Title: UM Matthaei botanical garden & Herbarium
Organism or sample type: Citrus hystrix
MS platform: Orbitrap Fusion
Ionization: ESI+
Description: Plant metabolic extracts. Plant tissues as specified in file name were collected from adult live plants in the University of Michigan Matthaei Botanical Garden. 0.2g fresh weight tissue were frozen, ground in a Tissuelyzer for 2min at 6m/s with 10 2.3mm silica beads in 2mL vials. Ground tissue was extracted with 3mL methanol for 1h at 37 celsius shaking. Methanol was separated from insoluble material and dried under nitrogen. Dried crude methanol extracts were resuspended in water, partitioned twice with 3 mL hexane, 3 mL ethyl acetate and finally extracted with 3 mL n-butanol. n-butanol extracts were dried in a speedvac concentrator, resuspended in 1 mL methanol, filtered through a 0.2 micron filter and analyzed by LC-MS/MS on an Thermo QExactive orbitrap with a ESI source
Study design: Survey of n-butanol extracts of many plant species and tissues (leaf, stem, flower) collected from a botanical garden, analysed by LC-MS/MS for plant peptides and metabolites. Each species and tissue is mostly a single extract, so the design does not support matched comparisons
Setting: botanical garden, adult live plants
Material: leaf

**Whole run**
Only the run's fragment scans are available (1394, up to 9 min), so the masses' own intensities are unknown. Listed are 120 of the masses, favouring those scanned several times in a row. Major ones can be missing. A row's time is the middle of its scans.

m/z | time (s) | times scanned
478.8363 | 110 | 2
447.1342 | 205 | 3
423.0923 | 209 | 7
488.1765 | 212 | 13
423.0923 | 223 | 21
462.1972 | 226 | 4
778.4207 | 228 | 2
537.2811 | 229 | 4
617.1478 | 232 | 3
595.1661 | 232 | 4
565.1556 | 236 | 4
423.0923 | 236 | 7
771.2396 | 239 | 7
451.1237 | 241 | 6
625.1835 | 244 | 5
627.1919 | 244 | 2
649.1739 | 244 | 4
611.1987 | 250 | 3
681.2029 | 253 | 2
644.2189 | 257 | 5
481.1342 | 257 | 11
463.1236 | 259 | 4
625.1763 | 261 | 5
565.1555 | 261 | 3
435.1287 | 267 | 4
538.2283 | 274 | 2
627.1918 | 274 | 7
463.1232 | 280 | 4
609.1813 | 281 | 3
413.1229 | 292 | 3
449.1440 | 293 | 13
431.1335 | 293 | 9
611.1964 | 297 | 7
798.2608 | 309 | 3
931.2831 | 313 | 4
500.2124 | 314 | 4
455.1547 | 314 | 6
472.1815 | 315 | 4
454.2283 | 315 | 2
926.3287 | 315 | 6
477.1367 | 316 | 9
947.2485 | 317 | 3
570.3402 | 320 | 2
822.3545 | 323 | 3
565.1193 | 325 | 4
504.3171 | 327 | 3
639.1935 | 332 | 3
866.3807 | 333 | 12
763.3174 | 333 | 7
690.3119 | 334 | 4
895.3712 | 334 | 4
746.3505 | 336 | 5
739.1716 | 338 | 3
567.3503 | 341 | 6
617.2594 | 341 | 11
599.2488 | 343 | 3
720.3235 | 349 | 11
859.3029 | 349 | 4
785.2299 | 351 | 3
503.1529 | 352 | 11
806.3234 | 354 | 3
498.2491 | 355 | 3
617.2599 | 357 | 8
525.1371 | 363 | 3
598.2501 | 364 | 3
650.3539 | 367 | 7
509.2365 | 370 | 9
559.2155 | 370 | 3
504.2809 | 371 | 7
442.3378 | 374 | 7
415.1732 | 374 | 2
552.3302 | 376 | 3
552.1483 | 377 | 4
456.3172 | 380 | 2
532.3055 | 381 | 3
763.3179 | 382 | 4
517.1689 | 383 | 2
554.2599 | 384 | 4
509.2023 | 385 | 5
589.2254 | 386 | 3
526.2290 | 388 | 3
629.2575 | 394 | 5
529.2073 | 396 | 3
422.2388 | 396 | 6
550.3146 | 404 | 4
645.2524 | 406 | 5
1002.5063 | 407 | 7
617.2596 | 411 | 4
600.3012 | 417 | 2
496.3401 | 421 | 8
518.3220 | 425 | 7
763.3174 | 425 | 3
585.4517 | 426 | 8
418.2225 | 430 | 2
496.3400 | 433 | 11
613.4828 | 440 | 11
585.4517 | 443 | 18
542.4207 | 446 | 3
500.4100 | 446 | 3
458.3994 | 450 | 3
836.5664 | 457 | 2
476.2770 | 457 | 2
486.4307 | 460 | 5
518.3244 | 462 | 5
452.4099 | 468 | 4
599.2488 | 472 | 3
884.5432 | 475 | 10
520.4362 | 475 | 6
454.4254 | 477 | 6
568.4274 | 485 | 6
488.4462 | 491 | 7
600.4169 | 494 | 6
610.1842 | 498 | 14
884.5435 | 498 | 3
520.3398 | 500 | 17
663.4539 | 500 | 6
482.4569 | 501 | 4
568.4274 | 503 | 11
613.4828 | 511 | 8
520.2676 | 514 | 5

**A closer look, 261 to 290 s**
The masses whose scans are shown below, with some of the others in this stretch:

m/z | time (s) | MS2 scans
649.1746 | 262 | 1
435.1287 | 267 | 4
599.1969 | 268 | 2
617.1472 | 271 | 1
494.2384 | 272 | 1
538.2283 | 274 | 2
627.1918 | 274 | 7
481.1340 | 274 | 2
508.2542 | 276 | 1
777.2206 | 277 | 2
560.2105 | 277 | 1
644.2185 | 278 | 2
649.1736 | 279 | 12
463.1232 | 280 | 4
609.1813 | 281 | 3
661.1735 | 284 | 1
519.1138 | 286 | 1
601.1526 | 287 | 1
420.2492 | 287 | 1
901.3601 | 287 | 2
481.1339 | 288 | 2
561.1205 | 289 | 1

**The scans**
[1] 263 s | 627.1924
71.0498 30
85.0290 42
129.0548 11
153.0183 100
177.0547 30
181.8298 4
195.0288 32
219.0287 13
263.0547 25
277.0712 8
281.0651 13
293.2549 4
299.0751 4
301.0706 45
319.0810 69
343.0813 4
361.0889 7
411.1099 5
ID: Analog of Hesperidin (COc1ccc(C2CC(=O)c3c(O)cc(OC4OC(COC5OC(C)C(O)C(O)C5O)C(O)C(O)C4O)cc3O2)cc1O); mass difference +15.9949, +O. Formula C28H34O16, [M+H]+. Most simply an extra oxygen (hydroxylated or oxidized form), position undetermined. Treat the relationship as a lead only.
Fragment ions:
m/z 343.0813 C18H15O7+
m/z 319.0810 C16H15O7+
m/z 301.0706 C16H13O6+
m/z 281.0651 C13H13O7+
m/z 263.0547 C13H11O6+
m/z 219.0287 C11H7O5+
m/z 195.0288 C9H7O5+
m/z 177.0547 C10H9O3+
m/z 153.0183 C7H5O4+
m/z 129.0548 C6H9O3+
m/z 85.0290 C4H5O2+
m/z 71.0498 C4H7O+

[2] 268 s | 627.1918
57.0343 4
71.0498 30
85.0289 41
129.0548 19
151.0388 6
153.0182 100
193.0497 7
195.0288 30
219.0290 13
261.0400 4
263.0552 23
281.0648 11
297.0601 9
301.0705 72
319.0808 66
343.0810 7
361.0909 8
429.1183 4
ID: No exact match. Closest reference: Hesperidin, COc1ccc(C2CC(=O)c3c(O)cc(OC4OC(COC5OC(C)C(O)C(O)C5O)C(O)C(O)C4O)cc3O2)cc1O ([M+H]+ 611.1970), shifted by +15.9949 (+O). Formula C28H34O16, [M+H]+. The formula is firmer than the structure.
Fragment ions:
m/z 361.0909 C18H17O8+
m/z 343.0810 C18H15O7+
m/z 319.0808 C16H15O7+
m/z 301.0705 C16H13O6+
m/z 297.0601 C13H13O8+
m/z 263.0552 C13H11O6+
m/z 261.0400 C13H9O6+
m/z 219.0290 C11H7O5+
m/z 195.0288 C9H7O5+
m/z 193.0497 C10H9O4+
m/z 153.0182 C7H5O4+
m/z 151.0388 C8H7O3+
m/z 129.0548 C6H9O3+
m/z 85.0289 C4H5O2+
m/z 71.0498 C4H7O+
m/z 57.0343 C3H5O+

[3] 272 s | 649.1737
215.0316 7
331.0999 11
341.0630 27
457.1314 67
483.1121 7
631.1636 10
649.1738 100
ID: C28H34NaO16+; most likely C28H34O16 as [M+Na]+. No structure assigned. Confidence 0.99.
Fragment ions:
m/z 649.1738 precursor
m/z 631.1636 C28H32NaO15+ loss of H2O
m/z 457.1314 C18H26NaO12+
m/z 341.0630 C16H14NaO7+
m/z 331.0999 C12H20NaO9+
m/z 215.0316 C10H8NaO4+

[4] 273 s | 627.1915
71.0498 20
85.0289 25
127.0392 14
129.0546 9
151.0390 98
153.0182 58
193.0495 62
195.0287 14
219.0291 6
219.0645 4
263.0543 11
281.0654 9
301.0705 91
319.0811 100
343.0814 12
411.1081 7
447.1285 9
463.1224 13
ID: C28H35O16+; most likely C28H34O16 as [M+H]+. No structure assigned. Confidence 0.99.
Fragment ions:
m/z 463.1224 C22H23O11+
m/z 447.1285 C22H23O10+
m/z 343.0814 C18H15O7+
m/z 319.0811 C16H15O7+
m/z 301.0705 C16H13O6+
m/z 281.0654 C13H13O7+
m/z 263.0543 C13H11O6+
m/z 219.0645 C12H11O4+
m/z 219.0291 C11H7O5+
m/z 195.0287 C9H7O5+
m/z 193.0495 C10H9O4+
m/z 153.0182 C7H5O4+
m/z 151.0390 C8H7O3+
m/z 129.0546 C6H9O3+
m/z 127.0392 C6H7O3+
m/z 85.0289 C4H5O2+
m/z 71.0498 C4H7O+

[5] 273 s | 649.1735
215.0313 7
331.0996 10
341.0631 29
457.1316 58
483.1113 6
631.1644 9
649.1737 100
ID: C28H34NaO16+; most likely C28H34O16 as [M+Na]+. No structure assigned. Confidence 0.99.
Fragment ions:
m/z 649.1737 precursor
m/z 631.1644 C28H32NaO15+ loss of H2O
m/z 483.1113 C19H24NaO13+
m/z 457.1316 C18H26NaO12+
m/z 341.0631 C16H14NaO7+
m/z 331.0996 C12H20NaO9+
m/z 215.0313 C10H8NaO4+

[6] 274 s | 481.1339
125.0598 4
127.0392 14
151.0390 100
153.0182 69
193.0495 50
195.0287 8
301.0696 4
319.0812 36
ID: The ion is C22H25O12+. Confidence 1.00.
Fragment ions:
m/z 319.0812 C16H15O7+
m/z 195.0287 C9H7O5+
m/z 193.0495 C10H9O4+
m/z 153.0182 C7H5O4+
m/z 151.0390 C8H7O3+
m/z 127.0392 C6H7O3+

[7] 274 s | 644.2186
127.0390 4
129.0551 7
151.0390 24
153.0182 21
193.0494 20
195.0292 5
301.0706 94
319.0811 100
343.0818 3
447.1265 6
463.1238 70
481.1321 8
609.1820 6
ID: Appears at about the same time as scan 1, and the two masses fit one molecule, C28H34O16, as [M+H]+ there and [M+NH4]+ here. That would make the ion C28H38NO16+.
Fragment ions:
m/z 609.1820 C28H33O15+ loss of H2O + NH3
m/z 463.1238 C22H23O11+
m/z 319.0811 C16H15O7+
m/z 301.0706 C16H13O6+
m/z 195.0292 C9H7O5+
m/z 193.0494 C10H9O4+
m/z 153.0182 C7H5O4+
m/z 151.0390 C8H7O3+
m/z 129.0551 C6H9O3+

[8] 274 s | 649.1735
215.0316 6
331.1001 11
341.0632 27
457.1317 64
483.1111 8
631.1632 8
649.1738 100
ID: C28H34NaO16+; most likely C28H34O16 as [M+Na]+. No structure assigned. Confidence 0.99. Class: Flavonoids.
Fragment ions:
m/z 649.1738 precursor
m/z 631.1632 C28H32NaO15+ loss of H2O
m/z 483.1111 C19H24NaO13+
m/z 457.1317 C18H26NaO12+
m/z 341.0632 C16H14NaO7+
m/z 331.1001 C12H20NaO9+
m/z 215.0316 C10H8NaO4+

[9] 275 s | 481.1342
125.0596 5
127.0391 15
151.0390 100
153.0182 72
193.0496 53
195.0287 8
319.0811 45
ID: The ion is C22H25O12+. Confidence 1.00. Class: Flavonoids.
Fragment ions:
m/z 319.0811 C16H15O7+
m/z 195.0287 C9H7O5+
m/z 193.0496 C10H9O4+
m/z 153.0182 C7H5O4+
m/z 151.0390 C8H7O3+
m/z 127.0391 C6H7O3+
m/z 125.0596 C7H9O2+

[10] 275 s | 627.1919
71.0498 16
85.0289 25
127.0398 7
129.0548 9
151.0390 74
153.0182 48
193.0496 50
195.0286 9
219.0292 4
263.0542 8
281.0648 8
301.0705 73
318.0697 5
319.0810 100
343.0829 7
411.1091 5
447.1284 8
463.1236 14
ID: C28H35O16+; most likely C28H34O16 as [M+H]+. No structure assigned. Confidence 0.99.
Fragment ions:
m/z 463.1236 C22H23O11+
m/z 447.1284 C22H23O10+
m/z 319.0810 C16H15O7+
m/z 301.0705 C16H13O6+
m/z 281.0648 C13H13O7+
m/z 219.0292 C11H7O5+
m/z 195.0286 C9H7O5+
m/z 193.0496 C10H9O4+
m/z 153.0182 C7H5O4+
m/z 151.0390 C8H7O3+
m/z 129.0548 C6H9O3+
m/z 127.0398 C6H7O3+
m/z 85.0289 C4H5O2+
m/z 71.0498 C4H7O+

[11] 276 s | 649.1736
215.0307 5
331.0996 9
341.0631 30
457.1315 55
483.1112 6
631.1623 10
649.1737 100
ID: C28H34NaO16+; most likely C28H34O16 as [M+Na]+. No structure assigned. Confidence 0.99.
Fragment ions:
m/z 649.1737 precursor
m/z 631.1623 C28H32NaO15+ loss of H2O
m/z 483.1112 C19H24NaO13+
m/z 457.1315 C18H26NaO12+
m/z 341.0631 C16H14NaO7+
m/z 331.0996 C12H20NaO9+
m/z 215.0307 C10H8NaO4+

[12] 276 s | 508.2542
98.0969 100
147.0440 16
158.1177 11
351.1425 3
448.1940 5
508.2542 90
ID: Ion formula probably C26H38NO9+. Confidence 0.60.
Fragment ions:
m/z 508.2542 precursor
m/z 158.1177 C8H16NO2+
m/z 147.0440 C9H7O2+
m/z 98.0969 C6H12N+

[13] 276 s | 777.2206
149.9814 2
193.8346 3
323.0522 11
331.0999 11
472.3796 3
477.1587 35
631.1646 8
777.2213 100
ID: C34H42NaO19+; most likely C34H42O19 as [M+Na]+. No structure assigned. Confidence 0.96.
Chance of each structure for C34H42O19 [M+Na]+:
COc1cc(O)c2c(=O)c(OC3OC(COC4OC(C)C(OC5OC(C)C(O)C(O)C5O)C(O)C4O)C(O)C(O)C3O)c(-c3ccc(O)cc3)oc2c1, p=5%
Kaempferol 4'-methyl ether 3-(4Rha-rhamnosylrutinoside), COc1ccc(-c2oc3cc(O)cc(O)c3c(=O)c2OC2OC(COC3OC(C)C(OC4OC(C)C(O)C(O)C4O)C(O)C3O)C(O)C(O)C2O)cc1, p=4%
COc1cc(O)c2c(=O)c(O)c(-c3ccc(OC4OC(COC5OC(C)C(O)C(OC6OC(C)C(O)C(O)C6O)C5O)C(O)C(O)C4O)cc3)oc2c1, p=4%
something else, p=87%
Fragment ions:
m/z 777.2213 precursor
m/z 631.1646 C28H32NaO15+
m/z 477.1587 C18H30NaO13+
m/z 331.0999 C12H20NaO9+
m/z 323.0522 C16H12NaO6+

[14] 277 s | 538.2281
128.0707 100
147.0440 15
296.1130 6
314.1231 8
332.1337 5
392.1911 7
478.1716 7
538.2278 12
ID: Ion formula probably C26H36NO11+. Confidence 0.77.
Fragment ions:
m/z 538.2278 precursor
m/z 478.1716 C23H28NO10+ loss of C3H8O
m/z 392.1911 C17H30NO9+
m/z 332.1337 C14H22NO8+
m/z 314.1231 C14H20NO7+
m/z 296.1130 C14H18NO6+
m/z 147.0440 C9H7O2+
m/z 128.0707 C6H10NO2+

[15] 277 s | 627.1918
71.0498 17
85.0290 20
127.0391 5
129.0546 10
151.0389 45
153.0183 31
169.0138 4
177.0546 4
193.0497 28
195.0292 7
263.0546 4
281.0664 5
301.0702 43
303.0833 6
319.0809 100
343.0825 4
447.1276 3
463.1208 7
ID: C28H35O16+; most likely C28H34O16 as [M+H]+. No structure assigned. Confidence 0.99.
Fragment ions:
m/z 343.0825 C18H15O7+
m/z 319.0809 C16H15O7+
m/z 301.0702 C16H13O6+
m/z 281.0664 C13H13O7+
m/z 263.0546 C13H11O6+
m/z 195.0292 C9H7O5+
m/z 193.0497 C10H9O4+
m/z 177.0546 C10H9O3+
m/z 153.0183 C7H5O4+
m/z 151.0389 C8H7O3+
m/z 129.0546 C6H9O3+
m/z 127.0391 C6H7O3+
m/z 85.0290 C4H5O2+
m/z 71.0498 C4H7O+

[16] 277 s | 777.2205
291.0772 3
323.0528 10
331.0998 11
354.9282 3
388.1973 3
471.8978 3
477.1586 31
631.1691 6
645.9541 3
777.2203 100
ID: C34H42NaO19+; most likely C34H42O19 as [M+Na]+. No structure assigned. Confidence 0.95.
Chance of each structure for C34H42O19 [M+Na]+:
COc1cc(O)c2c(=O)c(OC3OC(COC4OC(C)C(OC5OC(C)C(O)C(O)C5O)C(O)C4O)C(O)C(O)C3O)c(-c3ccc(O)cc3)oc2c1, p=5%
Kaempferol 4'-methyl ether 3-(4Rha-rhamnosylrutinoside), COc1ccc(-c2oc3cc(O)cc(O)c3c(=O)c2OC2OC(COC3OC(C)C(OC4OC(C)C(O)C(O)C4O)C(O)C3O)C(O)C(O)C2O)cc1, p=4%
COc1cc(O)c2c(=O)c(O)c(-c3ccc(OC4OC(COC5OC(C)C(O)C(OC6OC(C)C(O)C(O)C6O)C5O)C(O)C(O)C4O)cc3)oc2c1, p=4%
something else, p=87%
Fragment ions:
m/z 777.2203 precursor
m/z 477.1586 C18H30NaO13+
m/z 331.0998 C12H20NaO9+
m/z 323.0528 C16H12NaO6+

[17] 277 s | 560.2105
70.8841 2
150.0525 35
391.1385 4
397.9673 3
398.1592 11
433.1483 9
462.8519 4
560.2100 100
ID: Ion formula probably C26H35NNaO11+. Confidence 0.78.
Fragment ions:
m/z 560.2100 precursor
m/z 398.1592 C22H24NO6+
m/z 391.1385 C20H23O8+
m/z 150.0525 C6H9NNaO2+

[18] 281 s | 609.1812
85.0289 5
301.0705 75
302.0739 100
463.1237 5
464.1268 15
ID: [M+H]+ of C28H32O15; a weak lead is Diosmin, COc1ccc(-c2cc(=O)c3c(O)cc(OC4OC(COC5OC(C)C(O)C(O)C5O)C(O)C(O)C4O)cc3o2)cc1O or something close to it. Confidence 0.51.
Fragment ions:
m/z 463.1237 C22H23O11+
m/z 301.0705 C16H13O6+
m/z 85.0289 C4H5O2+

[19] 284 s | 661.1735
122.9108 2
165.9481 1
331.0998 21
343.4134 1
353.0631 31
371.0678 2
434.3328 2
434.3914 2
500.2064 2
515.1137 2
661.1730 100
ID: C29H34NaO16+; most likely C29H34O16 as [M+Na]+. No structure assigned. Confidence 0.97.
Chance of each structure for C29H34O16 [M+Na]+:
Ombuoside, COc1cc(O)c2c(=O)c(OC3OC(COC4OC(C)C(O)C(O)C4O)C(O)C(O)C3O)c(-c3ccc(OC)c(O)c3)oc2c1, p=13%
Rhamnazin 3-rutinoside, COc1cc(O)c2c(=O)c(OC3OC(COC4OC(C)C(O)C(O)C4O)C(O)C(O)C3O)c(-c3ccc(O)c(OC)c3)oc2c1, p=7%
something else, p=80%
Fragment ions:
m/z 661.1730 precursor
m/z 353.0631 C17H14NaO7+
m/z 331.0998 C12H20NaO9+

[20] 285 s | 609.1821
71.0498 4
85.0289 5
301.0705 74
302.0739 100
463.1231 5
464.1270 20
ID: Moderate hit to Diosmin, COc1ccc(-c2cc(=O)c3c(O)cc(OC4OC(COC5OC(C)C(O)C(O)C5O)C(O)C(O)C4O)cc3o2)cc1O; C28H32O15 as [M+H]+. The formula is firmer than the structure. Could also be COc1ccc(-c2oc3cc(OC4OC(C)C(O)C(O)C4O)cc(O)c3c(=O)c2OC2OC(CO)C(O)C(O)C2O)cc1.
Fragment ions:
m/z 463.1231 C22H23O11+
m/z 301.0705 C16H13O6+

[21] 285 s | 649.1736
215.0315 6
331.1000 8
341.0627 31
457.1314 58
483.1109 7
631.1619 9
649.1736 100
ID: C28H34NaO16+; most likely C28H34O16 as [M+Na]+. No structure assigned. Confidence 0.99.
Fragment ions:
m/z 649.1736 precursor
m/z 631.1619 C28H32NaO15+ loss of H2O
m/z 483.1109 C19H24NaO13+
m/z 457.1314 C18H26NaO12+
m/z 341.0627 C16H14NaO7+
m/z 331.1000 C12H20NaO9+
m/z 215.0315 C10H8NaO4+

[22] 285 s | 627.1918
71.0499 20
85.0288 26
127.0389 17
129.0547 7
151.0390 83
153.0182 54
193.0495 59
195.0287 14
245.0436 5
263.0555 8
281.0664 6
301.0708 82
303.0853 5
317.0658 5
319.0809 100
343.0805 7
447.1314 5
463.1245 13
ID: C28H35O16+; most likely C28H34O16 as [M+H]+. No structure assigned. Confidence 0.99.
Fragment ions:
m/z 463.1245 C22H23O11+
m/z 343.0805 C18H15O7+
m/z 319.0809 C16H15O7+
m/z 317.0658 C16H13O7+
m/z 301.0708 C16H13O6+
m/z 281.0664 C13H13O7+
m/z 263.0555 C13H11O6+
m/z 195.0287 C9H7O5+
m/z 193.0495 C10H9O4+
m/z 153.0182 C7H5O4+
m/z 151.0390 C8H7O3+
m/z 129.0547 C6H9O3+
m/z 127.0389 C6H7O3+
m/z 85.0288 C4H5O2+
m/z 71.0499 C4H7O+

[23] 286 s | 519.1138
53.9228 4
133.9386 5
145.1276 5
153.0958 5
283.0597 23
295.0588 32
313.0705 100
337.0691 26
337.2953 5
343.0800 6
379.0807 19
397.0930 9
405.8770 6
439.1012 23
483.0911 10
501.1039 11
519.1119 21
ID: C24H23O13+; most likely C24H22O13 as [M+H]+. No structure assigned. Confidence 0.97.
Fragment ions:
m/z 519.1119 precursor
m/z 501.1039 C24H21O12+ loss of H2O
m/z 483.0911 C24H19O11+ loss of 2 H2O
m/z 439.1012 C23H19O9+ loss of CH4O4
m/z 397.0930 C21H17O8+
m/z 379.0807 C21H15O7+
m/z 313.0705 C17H13O6+
m/z 283.0597 C16H11O5+

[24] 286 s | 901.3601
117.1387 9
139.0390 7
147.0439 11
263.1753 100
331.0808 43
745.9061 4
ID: Fragments with one fitting formula: 139.0390 C7H7O3+, 117.1387 C6H17N2+. No confident formula. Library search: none.

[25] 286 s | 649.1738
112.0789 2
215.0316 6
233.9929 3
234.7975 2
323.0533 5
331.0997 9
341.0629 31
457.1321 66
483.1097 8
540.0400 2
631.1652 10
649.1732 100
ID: C28H34NaO16+; most likely C28H34O16 as [M+Na]+. No structure assigned. Confidence 0.99.
Fragment ions:
m/z 649.1732 precursor
m/z 631.1652 C28H32NaO15+ loss of H2O
m/z 483.1097 C19H24NaO13+
m/z 457.1321 C18H26NaO12+
m/z 341.0629 C16H14NaO7+
m/z 331.0997 C12H20NaO9+
m/z 323.0533 C16H12NaO6+
m/z 215.0316 C10H8NaO4+

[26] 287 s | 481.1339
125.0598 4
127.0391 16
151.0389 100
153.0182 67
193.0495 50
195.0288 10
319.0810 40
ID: The ion is C22H25O12+. Confidence 1.00. Class: Flavonoids.
Fragment ions:
m/z 319.0810 C16H15O7+
m/z 195.0288 C9H7O5+
m/z 193.0495 C10H9O4+
m/z 153.0182 C7H5O4+
m/z 151.0389 C8H7O3+
m/z 127.0391 C6H7O3+
m/z 125.0598 C7H9O2+

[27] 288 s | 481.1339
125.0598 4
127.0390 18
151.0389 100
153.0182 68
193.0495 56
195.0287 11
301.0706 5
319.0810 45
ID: The ion is C22H25O12+. Confidence 1.00.
Fragment ions:
m/z 319.0810 C16H15O7+
m/z 301.0706 C16H13O6+
m/z 195.0287 C9H7O5+
m/z 193.0495 C10H9O4+
m/z 153.0182 C7H5O4+
m/z 151.0389 C8H7O3+
m/z 127.0390 C6H7O3+
m/z 125.0598 C7H9O2+

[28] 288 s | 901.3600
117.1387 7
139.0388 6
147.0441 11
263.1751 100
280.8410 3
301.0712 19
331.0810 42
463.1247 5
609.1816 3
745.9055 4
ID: Fragments with one fitting formula: 139.0388 C7H7O3+, 117.1387 C6H17N2+. No confident formula. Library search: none.

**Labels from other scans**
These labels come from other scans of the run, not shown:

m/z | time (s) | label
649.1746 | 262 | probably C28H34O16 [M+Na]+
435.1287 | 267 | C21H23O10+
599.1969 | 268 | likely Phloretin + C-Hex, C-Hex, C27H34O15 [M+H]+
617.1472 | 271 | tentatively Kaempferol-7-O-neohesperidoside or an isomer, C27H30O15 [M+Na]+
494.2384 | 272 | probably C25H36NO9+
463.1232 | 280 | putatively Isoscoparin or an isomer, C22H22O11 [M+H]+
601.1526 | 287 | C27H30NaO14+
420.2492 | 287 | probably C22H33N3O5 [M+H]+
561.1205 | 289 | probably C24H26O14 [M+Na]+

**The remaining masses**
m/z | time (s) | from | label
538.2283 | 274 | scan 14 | tentatively C26H36NO11+
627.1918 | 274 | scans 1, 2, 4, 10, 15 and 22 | probably C28H34O16 [M+H]+
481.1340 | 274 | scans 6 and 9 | C22H25O12+
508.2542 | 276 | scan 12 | tentatively C26H38NO9+
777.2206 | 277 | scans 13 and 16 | probably C34H42O19 [M+Na]+
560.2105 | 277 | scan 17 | tentatively C26H35NNaO11+
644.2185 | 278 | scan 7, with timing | probably [M+NH4]+ of the molecule that gives 627.1918 (C28H34O16)
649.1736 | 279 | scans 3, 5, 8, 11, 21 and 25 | probably C28H34O16 [M+Na]+
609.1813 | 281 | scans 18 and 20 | tentatively Diosmin or an isomer, C28H32O15 [M+H]+
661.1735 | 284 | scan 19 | probably C29H34O16 [M+Na]+
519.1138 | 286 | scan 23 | probably C24H22O13 [M+H]+
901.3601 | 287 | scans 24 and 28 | no label
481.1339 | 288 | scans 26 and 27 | C22H25O12+

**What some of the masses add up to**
- At 274 s, 2 masses probably come from one molecule, C28H34O16: 627.1918 [M+H]+ and 644.2185 [M+NH4]+.